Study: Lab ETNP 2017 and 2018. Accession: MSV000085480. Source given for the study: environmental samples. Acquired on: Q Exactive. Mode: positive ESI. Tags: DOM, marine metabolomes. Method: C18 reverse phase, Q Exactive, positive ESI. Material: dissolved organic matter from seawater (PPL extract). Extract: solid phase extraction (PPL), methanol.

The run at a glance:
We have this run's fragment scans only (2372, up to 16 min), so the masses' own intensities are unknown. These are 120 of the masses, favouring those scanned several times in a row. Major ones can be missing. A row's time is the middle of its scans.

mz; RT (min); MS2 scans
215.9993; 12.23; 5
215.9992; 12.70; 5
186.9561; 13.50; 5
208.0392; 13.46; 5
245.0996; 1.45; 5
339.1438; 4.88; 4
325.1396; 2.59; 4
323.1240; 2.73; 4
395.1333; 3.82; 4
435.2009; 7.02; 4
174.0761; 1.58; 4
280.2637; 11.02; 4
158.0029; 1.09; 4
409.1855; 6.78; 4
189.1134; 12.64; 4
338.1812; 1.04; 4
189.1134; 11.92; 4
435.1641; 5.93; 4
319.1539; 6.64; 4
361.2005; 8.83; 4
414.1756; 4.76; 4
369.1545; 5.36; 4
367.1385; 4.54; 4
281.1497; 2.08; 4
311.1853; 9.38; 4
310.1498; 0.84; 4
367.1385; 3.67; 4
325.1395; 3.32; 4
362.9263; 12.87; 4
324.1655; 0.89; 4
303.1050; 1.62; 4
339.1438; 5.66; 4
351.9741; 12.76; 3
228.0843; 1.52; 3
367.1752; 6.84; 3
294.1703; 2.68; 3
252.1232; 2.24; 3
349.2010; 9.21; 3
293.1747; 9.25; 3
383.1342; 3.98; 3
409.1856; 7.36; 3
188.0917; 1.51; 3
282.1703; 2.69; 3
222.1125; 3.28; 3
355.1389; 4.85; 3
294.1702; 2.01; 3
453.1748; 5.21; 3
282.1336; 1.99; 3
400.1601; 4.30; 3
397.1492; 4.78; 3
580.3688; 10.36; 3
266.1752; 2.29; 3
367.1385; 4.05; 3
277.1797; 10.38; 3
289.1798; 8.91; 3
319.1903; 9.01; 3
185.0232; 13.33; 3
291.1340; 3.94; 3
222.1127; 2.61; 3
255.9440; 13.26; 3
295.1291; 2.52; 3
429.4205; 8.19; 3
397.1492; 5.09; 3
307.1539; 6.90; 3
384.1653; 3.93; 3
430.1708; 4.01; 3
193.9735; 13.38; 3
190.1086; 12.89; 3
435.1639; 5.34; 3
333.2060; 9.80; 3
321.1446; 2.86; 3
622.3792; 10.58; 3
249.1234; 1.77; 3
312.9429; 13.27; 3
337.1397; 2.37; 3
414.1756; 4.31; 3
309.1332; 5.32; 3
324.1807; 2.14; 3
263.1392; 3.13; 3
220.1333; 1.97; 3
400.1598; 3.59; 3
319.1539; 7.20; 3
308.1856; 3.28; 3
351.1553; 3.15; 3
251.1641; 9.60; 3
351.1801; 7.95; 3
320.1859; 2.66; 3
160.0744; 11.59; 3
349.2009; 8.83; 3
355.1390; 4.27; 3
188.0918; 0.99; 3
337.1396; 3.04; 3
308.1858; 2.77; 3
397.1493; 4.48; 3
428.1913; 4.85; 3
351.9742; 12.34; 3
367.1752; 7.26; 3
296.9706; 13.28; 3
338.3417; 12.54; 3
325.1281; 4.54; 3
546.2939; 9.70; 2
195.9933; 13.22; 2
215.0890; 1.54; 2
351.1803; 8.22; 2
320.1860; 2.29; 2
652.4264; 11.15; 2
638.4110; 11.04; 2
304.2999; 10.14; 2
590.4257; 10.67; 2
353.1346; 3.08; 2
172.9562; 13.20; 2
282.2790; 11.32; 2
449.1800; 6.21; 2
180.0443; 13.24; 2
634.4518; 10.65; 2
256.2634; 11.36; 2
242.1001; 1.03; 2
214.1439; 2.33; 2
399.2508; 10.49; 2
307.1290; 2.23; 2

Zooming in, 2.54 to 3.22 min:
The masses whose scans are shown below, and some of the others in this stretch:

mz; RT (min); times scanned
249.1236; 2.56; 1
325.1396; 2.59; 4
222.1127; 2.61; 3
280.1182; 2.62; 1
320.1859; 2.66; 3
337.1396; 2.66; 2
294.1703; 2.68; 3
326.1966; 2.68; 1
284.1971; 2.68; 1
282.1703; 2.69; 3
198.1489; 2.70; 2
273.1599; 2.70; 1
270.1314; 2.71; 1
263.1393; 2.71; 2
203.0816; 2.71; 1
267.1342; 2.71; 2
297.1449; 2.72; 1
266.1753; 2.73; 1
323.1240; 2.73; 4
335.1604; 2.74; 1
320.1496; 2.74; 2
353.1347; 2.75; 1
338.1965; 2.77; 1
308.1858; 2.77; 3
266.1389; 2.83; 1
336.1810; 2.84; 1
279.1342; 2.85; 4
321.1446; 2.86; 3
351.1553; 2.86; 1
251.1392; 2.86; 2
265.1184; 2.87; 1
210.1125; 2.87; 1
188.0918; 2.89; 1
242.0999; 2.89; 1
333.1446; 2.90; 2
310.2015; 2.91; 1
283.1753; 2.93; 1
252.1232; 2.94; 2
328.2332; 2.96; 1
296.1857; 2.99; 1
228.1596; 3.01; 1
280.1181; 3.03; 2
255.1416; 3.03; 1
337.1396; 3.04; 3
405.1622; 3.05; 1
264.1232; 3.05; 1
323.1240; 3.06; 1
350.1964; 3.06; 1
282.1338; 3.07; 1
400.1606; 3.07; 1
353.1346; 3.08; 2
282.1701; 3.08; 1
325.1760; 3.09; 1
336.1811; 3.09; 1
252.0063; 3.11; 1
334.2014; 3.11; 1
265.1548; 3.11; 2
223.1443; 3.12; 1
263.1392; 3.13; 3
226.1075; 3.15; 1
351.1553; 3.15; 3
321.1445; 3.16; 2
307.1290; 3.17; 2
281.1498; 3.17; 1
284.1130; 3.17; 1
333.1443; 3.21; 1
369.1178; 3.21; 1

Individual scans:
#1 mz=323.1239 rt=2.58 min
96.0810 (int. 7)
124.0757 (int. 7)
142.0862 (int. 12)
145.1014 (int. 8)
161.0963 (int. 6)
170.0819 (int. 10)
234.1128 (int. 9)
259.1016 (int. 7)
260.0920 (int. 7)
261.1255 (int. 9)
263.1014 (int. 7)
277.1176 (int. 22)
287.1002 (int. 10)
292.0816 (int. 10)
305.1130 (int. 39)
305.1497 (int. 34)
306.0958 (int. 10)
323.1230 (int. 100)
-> Tentative composition C15H19N2O6+.
Fragment ions:
- m/z 96.0810 C6H10N+
- m/z 124.0757 C7H10NO+
- m/z 142.0862 C7H12NO2+
- m/z 161.0963 C11H13O+
- m/z 170.0819 C8H12NO3+
- m/z 234.1128 C13H16NO3+ (C2H3NO3 lost)
- m/z 260.0920 C14H14NO4+ (CH5NO2 lost)
- m/z 277.1176 C14H17N2O4+ (CH2O2 lost)
- m/z 292.0816 C14H14NO6+ (CH5N lost)
- m/z 305.1130 C15H17N2O5+ (H2O lost)
- m/z 323.1230 C15H19N2O6+ precursor

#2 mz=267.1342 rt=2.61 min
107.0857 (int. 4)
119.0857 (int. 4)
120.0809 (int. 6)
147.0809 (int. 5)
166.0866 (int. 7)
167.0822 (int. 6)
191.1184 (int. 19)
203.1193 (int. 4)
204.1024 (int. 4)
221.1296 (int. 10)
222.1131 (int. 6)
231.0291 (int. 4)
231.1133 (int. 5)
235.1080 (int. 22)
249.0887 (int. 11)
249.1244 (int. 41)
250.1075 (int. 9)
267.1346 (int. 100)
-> Ion C13H19N2O4+, likely [M+H]+ of C13H18N2O4; structure open.
Fragment ions:
- m/z 107.0857 C8H11+
- m/z 119.0857 C9H11+
- m/z 120.0809 C8H10N+
- m/z 147.0809 C10H11O+
- m/z 166.0866 C9H12NO2+
- m/z 167.0822 C8H11N2O2+
- m/z 191.1184 C11H15N2O+ (C2H4O3 lost)
- m/z 204.1024 C12H14NO2+ (CH5NO2 lost)
- m/z 222.1131 C12H16NO3+ (CH3NO lost)
- m/z 231.1133 C13H15N2O2+ (2 H2O lost)
- m/z 235.1080 C12H15N2O3+ (CH4O lost)
- m/z 249.1244 C13H17N2O3+ (H2O lost)
- m/z 250.1075 C13H16NO4+ (NH3 lost)
- m/z 267.1346 C13H19N2O4+ precursor

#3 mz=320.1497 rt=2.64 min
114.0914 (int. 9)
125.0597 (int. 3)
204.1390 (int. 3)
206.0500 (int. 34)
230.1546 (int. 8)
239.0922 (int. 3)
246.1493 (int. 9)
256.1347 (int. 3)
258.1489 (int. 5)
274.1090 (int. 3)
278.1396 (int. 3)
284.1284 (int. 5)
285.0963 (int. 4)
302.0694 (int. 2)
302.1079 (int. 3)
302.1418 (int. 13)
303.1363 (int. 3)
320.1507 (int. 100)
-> Ion C17H22NO5+, likely [M+H]+ of C17H21NO5; structure open.

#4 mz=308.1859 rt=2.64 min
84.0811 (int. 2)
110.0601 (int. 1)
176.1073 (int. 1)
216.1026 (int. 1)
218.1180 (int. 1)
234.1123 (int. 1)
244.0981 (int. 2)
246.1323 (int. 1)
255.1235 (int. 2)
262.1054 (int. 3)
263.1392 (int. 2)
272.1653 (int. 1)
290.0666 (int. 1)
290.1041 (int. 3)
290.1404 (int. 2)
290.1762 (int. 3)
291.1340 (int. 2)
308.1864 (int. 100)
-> Tentative composition C17H26NO4+.

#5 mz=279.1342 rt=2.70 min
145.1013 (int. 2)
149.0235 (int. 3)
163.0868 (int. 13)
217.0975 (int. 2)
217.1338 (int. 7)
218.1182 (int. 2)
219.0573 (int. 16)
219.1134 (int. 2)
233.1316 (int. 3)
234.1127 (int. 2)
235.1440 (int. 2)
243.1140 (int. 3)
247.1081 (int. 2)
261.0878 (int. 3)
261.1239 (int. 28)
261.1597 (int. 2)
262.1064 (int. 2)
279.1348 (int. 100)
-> Tentative composition C14H19N2O4+. This scan alone may not settle the call.
Fragment ions:
- m/z 149.0235 C8H5O3+
- m/z 163.0868 C9H11N2O+
- m/z 217.0975 C12H13N2O2+ (C2H6O2 lost)
- m/z 217.1338 C13H17N2O+ (CH2O3 lost)
- m/z 218.1182 C13H16NO2+ (CH3NO2 lost)
- m/z 219.1134 C12H15N2O2+ (C2H4O2 lost)
- m/z 234.1127 C13H16NO3+ (CH3NO lost)
- m/z 235.1440 C13H19N2O2+ (CO2 lost)
- m/z 243.1140 C14H15N2O2+ (2 H2O lost)
- m/z 247.1081 C13H15N2O3+ (CH4O lost)
- m/z 261.1239 C14H17N2O3+ (H2O lost)
- m/z 279.1348 C14H19N2O4+ precursor

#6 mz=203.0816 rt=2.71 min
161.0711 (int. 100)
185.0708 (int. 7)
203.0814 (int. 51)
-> The ion is C11H11N2O2+.
Fragment ions:
- m/z 161.0711 C9H9N2O+ (C2H2O lost)
- m/z 185.0708 C11H9N2O+ (H2O lost)
- m/z 203.0814 C11H11N2O2+ precursor

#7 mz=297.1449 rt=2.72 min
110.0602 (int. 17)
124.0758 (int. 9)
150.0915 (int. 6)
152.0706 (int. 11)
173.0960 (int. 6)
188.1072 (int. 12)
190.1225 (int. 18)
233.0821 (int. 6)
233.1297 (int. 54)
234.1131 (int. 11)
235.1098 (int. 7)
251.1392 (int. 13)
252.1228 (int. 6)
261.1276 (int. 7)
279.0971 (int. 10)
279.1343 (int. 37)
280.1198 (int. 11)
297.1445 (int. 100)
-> The ion is C14H21N2O5+.
Fragment ions:
- m/z 110.0602 C6H8NO+
- m/z 124.0758 C7H10NO+
- m/z 150.0915 C9H12NO+
- m/z 152.0706 C8H10NO2+
- m/z 173.0960 C12H13O+
- m/z 188.1072 C12H14NO+
- m/z 190.1225 C12H16NO+
- m/z 234.1131 C13H16NO3+ (CH5NO2 lost)
- m/z 251.1392 C13H19N2O3+ (CH2O2 lost)
- m/z 252.1228 C13H18NO4+ (CH3NO lost)
- m/z 279.1343 C14H19N2O4+ (H2O lost)
- m/z 297.1445 C14H21N2O5+ precursor

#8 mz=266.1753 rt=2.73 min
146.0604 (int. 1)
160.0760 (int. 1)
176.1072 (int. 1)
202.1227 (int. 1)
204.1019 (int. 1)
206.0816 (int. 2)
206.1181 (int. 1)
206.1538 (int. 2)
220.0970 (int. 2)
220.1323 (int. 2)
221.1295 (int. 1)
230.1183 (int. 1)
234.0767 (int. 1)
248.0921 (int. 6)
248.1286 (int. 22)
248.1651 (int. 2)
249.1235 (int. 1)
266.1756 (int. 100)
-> Tentative composition C15H24NO3+.

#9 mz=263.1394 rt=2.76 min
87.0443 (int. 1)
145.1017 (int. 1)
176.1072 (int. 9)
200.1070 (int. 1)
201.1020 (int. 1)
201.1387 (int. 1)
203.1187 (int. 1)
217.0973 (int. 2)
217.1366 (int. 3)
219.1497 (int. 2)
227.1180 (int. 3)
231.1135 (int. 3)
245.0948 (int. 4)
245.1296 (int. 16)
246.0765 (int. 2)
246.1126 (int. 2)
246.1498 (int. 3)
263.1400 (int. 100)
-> Tentative composition C14H19N2O3+.

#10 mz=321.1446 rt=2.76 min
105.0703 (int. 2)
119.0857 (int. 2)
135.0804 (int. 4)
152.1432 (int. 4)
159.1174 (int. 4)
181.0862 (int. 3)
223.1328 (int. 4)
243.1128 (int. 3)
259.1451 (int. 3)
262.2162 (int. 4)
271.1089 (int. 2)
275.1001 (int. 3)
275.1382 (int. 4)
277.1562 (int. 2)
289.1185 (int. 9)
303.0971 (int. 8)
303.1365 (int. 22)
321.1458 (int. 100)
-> Ion C16H21N2O5+, likely [M+H]+ of C16H20N2O5; structure open.

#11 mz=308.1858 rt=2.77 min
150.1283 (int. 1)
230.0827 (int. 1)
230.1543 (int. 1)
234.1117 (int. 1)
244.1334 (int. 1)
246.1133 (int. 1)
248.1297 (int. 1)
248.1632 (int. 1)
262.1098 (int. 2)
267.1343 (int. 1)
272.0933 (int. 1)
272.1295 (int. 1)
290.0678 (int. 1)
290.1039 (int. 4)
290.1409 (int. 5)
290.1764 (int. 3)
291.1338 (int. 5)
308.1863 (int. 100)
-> Ion C17H26NO4+, likely [M+H]+ of C17H25NO4; structure open.

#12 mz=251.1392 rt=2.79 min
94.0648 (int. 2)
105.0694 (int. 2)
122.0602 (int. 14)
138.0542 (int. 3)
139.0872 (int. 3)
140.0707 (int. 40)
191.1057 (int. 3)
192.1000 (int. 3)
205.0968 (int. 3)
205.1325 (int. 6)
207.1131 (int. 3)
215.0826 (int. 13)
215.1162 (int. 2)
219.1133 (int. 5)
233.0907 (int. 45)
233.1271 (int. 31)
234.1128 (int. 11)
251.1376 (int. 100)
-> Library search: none. No confident formula. Mass differences fit NH3 to 234.1128, CH4O to 219.1133. Fragments with one fitting formula: 140.0707 C7H10NO2+, 139.0872 C7H11N2O+, 122.0602 C7H8NO+.

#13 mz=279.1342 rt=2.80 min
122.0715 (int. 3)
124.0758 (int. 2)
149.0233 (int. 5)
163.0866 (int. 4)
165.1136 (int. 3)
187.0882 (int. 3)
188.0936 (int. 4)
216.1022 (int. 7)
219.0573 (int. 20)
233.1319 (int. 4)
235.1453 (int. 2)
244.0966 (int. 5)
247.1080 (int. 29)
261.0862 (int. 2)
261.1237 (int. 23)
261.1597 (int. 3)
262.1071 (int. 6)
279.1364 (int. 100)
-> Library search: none. No confident formula. Mass differences fit NH3 to 262.1071, H2O to 261.1237, CH4O to 247.1080, H2O + NH3 to 244.0966. Fragments with one fitting formula: 124.0758 C7H10NO+, 122.0715 C6H8N3+.

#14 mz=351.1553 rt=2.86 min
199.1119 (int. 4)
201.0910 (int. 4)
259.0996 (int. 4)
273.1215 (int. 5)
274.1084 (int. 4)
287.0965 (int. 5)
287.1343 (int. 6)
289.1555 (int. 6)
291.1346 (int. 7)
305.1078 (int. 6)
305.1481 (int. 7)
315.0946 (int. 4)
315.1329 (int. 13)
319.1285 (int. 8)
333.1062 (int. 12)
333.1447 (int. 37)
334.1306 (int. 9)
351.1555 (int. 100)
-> Tentative composition C17H23N2O6+. This scan alone may not settle the call.
Possible structures for C17H22N2O6 [M+H]+ (probability):
- NC1C2C(CC(=O)O)OCC=C3CN4CCC1(C(=O)C(=O)O)C4CC32, p=0.10
- other, p=0.90
Fragment ions:
- m/z 199.1119 C14H15O+
- m/z 201.0910 C13H13O2+
- m/z 273.1215 C12H19NO6+•
- m/z 274.1084 C15H16NO4+ (C2H7NO2 lost)
- m/z 289.1555 C16H21N2O3+ (CH2O3 lost)
- m/z 291.1346 C15H19N2O4+ (C2H4O2 lost)
- m/z 319.1285 C16H19N2O5+ (CH4O lost)
- m/z 333.1447 C17H21N2O5+ (H2O lost)
- m/z 351.1555 C17H23N2O6+ precursor

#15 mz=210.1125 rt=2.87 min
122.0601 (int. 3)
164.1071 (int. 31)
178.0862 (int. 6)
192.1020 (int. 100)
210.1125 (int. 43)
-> The ion is C11H16NO3+.
Fragment ions:
- m/z 164.1071 C10H14NO+ (CH2O2 lost)
- m/z 178.0862 C10H12NO2+ (CH4O lost)
- m/z 192.1020 C11H14NO2+ (H2O lost)
- m/z 210.1125 C11H16NO3+ precursor

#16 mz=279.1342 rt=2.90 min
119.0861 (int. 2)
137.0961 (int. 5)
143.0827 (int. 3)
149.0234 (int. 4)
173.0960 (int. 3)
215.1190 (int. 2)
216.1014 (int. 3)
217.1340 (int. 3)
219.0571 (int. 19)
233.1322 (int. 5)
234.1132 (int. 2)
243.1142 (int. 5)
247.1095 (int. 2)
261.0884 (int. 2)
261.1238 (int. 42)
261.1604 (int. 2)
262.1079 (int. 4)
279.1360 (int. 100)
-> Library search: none. No confident formula. Mass differences fit H2O to 261.1238, 2 H2O to 243.1142. Fragments with one fitting formula: 137.0961 C9H13O+.

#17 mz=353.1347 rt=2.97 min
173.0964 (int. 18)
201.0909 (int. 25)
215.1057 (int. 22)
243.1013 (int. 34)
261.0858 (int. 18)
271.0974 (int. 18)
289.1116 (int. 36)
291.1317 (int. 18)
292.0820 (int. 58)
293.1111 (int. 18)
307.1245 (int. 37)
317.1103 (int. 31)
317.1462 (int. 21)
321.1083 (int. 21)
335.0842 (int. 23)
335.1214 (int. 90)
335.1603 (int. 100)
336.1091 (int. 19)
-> Tentative composition C16H21N2O7+. This scan alone may not settle the call.

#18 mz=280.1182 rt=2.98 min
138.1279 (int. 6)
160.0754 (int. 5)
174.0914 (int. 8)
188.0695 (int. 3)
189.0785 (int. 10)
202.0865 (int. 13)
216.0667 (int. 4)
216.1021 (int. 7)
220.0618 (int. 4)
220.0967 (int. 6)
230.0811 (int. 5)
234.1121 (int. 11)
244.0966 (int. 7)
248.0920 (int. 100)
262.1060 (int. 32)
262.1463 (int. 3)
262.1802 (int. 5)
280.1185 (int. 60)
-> The ion is C14H18NO5+. This scan alone may not settle the call.
Fragment ions:
- m/z 160.0754 C10H10NO+
- m/z 174.0914 C11H12NO+
- m/z 202.0865 C12H12NO2+ (C2H6O3 lost)
- m/z 216.1021 C13H14NO2+ (CH2O2 + H2O lost)
- m/z 220.0967 C12H14NO3+ (C2H4O2 lost)
- m/z 230.0811 C13H12NO3+
- m/z 234.1121 C13H16NO3+ (CH2O2 lost)
- m/z 244.0966 C14H14NO3+ (2 H2O lost)
- m/z 248.0920 C13H14NO4+ (CH4O lost)
- m/z 280.1185 C14H18NO5+ precursor

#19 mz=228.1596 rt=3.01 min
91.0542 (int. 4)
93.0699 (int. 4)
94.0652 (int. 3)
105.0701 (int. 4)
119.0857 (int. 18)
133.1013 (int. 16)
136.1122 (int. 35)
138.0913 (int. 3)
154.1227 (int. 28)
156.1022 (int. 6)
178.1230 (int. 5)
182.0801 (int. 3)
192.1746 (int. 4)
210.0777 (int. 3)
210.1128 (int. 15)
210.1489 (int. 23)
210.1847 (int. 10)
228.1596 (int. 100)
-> Ion C12H22NO3+, likely [M+H]+ of C12H21NO3; structure open.
Fragment ions:
- m/z 91.0542 C7H7+
- m/z 93.0699 C7H9+
- m/z 94.0652 C6H8N+
- m/z 105.0701 C8H9+
- m/z 119.0857 C9H11+
- m/z 133.1013 C10H13+
- m/z 136.1122 C9H14N+ (C3H8O3 lost)
- m/z 138.0913 C8H12NO+ (C4H10O2 lost)
- m/z 154.1227 C9H16NO+ (C3H6O2 lost)
- m/z 156.1022 C8H14NO2+ (C4H8O lost)
- m/z 178.1230 C11H16NO+
- m/z 210.1489 C12H20NO2+ (H2O lost)
- m/z 228.1596 C12H22NO3+ precursor

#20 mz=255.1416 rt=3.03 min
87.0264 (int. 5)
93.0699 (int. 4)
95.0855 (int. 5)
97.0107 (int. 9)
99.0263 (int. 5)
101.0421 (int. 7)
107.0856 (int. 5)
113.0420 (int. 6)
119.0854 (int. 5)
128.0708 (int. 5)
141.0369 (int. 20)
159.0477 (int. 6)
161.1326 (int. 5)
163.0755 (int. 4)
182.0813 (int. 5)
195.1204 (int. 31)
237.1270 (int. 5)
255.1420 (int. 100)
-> The ion is C14H23O2S+.
Fragment ions:
- m/z 87.0264 C4H7S+
- m/z 93.0699 C7H9+
- m/z 95.0855 C7H11+
- m/z 97.0107 C5H5S+
- m/z 99.0263 C5H7S+
- m/z 101.0421 C5H9S+
- m/z 107.0856 C8H11+
- m/z 113.0420 C6H9S+
- m/z 119.0854 C9H11+
- m/z 141.0369 C7H9OS+
- m/z 159.0477 C7H11O2S+ (C7H12 lost)
- m/z 161.1326 C12H17+ (C2H6O2S lost)
- m/z 163.0755 C10H11O2+
- m/z 195.1204 C12H19S+ (C2H4O2 lost)
- m/z 255.1420 C14H23O2S+ precursor

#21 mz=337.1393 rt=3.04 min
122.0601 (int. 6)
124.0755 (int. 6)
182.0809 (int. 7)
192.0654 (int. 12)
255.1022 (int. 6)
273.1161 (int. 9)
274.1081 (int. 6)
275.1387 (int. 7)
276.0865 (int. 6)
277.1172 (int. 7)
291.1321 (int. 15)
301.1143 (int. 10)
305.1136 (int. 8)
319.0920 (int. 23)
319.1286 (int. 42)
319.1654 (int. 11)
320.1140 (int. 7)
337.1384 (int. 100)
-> Tentative composition C16H21N2O6+.
Fragment ions:
- m/z 122.0601 C7H8NO+
- m/z 124.0755 C7H10NO+
- m/z 182.0809 C9H12NO3+
- m/z 192.0654 C10H10NO3+
- m/z 274.1081 C15H16NO4+ (CH5NO2 lost)
- m/z 275.1387 C15H19N2O3+ (CH2O3 lost)
- m/z 276.0865 C14H14NO5+ (C2H7NO lost)
- m/z 305.1136 C15H17N2O5+ (CH4O lost)
- m/z 319.1286 C16H19N2O5+ (H2O lost)
- m/z 320.1140 C16H18NO6+ (NH3 lost)
- m/z 337.1384 C16H21N2O6+ precursor

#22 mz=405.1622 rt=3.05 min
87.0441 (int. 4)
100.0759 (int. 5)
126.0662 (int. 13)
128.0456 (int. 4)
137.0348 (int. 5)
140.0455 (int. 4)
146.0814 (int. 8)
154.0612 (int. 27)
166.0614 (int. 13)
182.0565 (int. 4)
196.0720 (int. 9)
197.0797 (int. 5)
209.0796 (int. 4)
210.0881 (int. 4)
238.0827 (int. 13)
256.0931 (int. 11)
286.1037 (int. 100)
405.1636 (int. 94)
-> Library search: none. Candidate ion formulas, none certain: C15H25N4O9+, score 0.21. Fragments with one fitting formula: 154.0612 C6H8N3O2+, 146.0814 C6H12NO3+, 126.0662 C5H8N3O+, 100.0759 C5H10NO+.

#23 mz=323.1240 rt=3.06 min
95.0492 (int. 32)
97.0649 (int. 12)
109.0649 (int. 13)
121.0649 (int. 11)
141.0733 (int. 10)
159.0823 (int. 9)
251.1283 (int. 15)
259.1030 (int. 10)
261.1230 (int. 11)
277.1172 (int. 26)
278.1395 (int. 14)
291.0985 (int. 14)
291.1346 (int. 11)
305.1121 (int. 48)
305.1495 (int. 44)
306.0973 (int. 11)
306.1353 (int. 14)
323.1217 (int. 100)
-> Ion C15H19N2O6+, likely [M+H]+ of C15H18N2O6; structure open.

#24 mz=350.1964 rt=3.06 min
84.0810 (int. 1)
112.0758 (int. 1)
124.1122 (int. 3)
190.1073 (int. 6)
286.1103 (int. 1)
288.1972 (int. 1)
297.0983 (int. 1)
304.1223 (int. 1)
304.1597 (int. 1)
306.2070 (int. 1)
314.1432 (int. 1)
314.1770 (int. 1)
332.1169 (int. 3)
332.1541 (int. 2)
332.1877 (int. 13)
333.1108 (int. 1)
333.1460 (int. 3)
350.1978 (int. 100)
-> Tentative composition C19H28NO5+. This scan alone may not settle the call.

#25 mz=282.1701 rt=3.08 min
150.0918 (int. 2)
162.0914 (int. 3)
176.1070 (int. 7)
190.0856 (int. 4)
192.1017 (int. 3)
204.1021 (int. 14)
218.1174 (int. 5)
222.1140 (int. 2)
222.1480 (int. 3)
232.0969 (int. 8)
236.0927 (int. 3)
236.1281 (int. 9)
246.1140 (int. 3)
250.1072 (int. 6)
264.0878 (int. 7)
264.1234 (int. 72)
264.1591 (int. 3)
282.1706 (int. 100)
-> Ion C15H24NO4+, likely [M+H]+ of C15H23NO4; structure open.

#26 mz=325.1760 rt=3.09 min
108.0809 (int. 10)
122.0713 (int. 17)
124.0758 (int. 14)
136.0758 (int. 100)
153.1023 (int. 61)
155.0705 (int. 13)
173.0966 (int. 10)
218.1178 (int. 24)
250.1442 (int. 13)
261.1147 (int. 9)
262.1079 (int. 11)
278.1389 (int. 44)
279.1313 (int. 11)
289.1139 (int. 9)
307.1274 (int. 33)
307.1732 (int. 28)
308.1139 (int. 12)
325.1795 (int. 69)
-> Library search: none. Candidate ion formulas, none certain: C16H25N2O5+, score 0.29. Mass differences fit C2H5NO2 to 250.1442. Fragments with one fitting formula: 155.0705 C8H11O3+, 153.1023 C8H13N2O+, 136.0758 C8H10NO+, 124.0758 C7H10NO+, 122.0713 C6H8N3+, 108.0809 C7H10N+.

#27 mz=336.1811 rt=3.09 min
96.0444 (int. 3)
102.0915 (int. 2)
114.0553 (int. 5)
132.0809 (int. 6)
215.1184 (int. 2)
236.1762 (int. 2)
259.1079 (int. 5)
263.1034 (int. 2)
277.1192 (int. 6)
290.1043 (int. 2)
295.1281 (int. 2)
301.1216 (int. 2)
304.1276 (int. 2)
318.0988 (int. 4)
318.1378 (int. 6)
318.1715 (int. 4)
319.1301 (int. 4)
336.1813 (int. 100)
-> Tentative composition C18H26NO5+. This scan alone may not settle the call.

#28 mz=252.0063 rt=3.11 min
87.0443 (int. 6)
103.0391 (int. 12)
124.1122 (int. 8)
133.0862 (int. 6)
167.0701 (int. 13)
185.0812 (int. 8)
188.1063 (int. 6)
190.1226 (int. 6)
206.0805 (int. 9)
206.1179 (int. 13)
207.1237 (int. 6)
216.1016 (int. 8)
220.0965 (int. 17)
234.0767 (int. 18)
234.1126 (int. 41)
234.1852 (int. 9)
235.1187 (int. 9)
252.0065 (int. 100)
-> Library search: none. No confident formula.

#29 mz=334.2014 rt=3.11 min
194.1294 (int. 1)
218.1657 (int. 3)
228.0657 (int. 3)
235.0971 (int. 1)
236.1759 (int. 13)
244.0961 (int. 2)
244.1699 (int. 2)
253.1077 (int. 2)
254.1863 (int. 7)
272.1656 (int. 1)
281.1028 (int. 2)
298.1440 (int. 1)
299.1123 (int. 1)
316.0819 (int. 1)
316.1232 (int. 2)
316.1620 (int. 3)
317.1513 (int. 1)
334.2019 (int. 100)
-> Tentative composition C19H28NO4+. This scan alone may not settle the call.

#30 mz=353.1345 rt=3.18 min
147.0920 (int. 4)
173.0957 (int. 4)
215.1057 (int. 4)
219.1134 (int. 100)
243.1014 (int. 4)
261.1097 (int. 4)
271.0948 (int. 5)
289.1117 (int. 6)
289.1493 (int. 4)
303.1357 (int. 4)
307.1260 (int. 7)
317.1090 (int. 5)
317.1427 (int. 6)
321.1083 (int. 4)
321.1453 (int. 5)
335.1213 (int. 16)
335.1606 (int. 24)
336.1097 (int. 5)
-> The ion is C16H21N2O7+. This scan alone may not settle the call.
Fragment ions:
- m/z 219.1134 C12H15N2O2+
- m/z 243.1014 C15H15O3+

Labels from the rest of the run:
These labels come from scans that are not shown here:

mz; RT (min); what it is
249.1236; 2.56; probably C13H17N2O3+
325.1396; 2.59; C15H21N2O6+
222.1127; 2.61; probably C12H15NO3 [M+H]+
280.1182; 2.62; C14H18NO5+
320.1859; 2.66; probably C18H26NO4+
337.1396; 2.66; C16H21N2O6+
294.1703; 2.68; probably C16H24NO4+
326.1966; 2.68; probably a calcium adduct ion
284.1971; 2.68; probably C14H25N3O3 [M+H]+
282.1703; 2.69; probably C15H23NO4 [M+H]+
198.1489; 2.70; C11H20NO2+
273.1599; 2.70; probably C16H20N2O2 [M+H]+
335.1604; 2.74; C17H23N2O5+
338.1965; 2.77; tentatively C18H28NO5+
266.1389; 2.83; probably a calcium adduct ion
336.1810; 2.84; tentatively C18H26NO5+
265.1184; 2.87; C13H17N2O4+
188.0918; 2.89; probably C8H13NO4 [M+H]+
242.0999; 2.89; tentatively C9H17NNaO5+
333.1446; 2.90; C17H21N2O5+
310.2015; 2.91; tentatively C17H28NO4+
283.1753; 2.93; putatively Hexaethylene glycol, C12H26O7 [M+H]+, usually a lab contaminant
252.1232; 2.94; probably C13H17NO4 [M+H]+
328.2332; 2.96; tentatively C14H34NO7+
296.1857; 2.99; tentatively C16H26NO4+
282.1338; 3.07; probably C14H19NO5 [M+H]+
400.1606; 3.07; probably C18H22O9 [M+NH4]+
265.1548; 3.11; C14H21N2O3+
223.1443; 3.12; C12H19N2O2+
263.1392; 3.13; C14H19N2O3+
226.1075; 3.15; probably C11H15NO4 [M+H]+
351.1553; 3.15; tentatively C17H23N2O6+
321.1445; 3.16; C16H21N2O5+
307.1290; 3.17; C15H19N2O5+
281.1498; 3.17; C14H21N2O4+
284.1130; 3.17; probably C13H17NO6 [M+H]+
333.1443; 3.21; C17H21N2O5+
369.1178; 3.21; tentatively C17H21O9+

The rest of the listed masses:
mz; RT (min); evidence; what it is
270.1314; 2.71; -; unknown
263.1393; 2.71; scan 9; tentatively C14H19N2O3+
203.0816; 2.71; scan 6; C11H11N2O2+
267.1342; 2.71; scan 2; probably C13H18N2O4 [M+H]+
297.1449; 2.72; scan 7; C14H21N2O5+
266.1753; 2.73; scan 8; tentatively C15H24NO3+
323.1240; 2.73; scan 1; tentatively C15H19N2O6+
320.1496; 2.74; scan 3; probably C17H21NO5 [M+H]+
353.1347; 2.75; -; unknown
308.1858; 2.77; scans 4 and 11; probably C17H25NO4 [M+H]+
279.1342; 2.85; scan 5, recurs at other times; tentatively C14H19N2O4+ (perhaps background, or a peak's tail)
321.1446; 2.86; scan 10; probably C16H20N2O5 [M+H]+
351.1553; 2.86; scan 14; tentatively C17H23N2O6+
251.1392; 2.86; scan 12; unknown
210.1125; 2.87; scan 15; C11H16NO3+
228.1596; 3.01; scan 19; probably C12H21NO3 [M+H]+
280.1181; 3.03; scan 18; probably C14H18NO5+
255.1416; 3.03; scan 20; C14H23O2S+
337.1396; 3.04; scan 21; tentatively C16H21N2O6+
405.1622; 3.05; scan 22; unknown
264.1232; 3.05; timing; probably [M+H-H2O]+ of the molecule that gives 282.1338 (C14H19NO5)
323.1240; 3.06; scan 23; probably C15H18N2O6 [M+H]+
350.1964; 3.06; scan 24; tentatively C19H28NO5+
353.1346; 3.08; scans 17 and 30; tentatively C16H21N2O7+
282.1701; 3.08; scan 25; probably C15H23NO4 [M+H]+
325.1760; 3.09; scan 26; unknown
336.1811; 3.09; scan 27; tentatively C18H26NO5+
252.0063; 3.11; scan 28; unknown
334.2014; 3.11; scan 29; tentatively C19H28NO4+

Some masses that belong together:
- At 3.07 min, 2 masses probably come from one molecule, C14H19NO5: 282.1338 [M+H]+ and 264.1232 [M+H-H2O]+.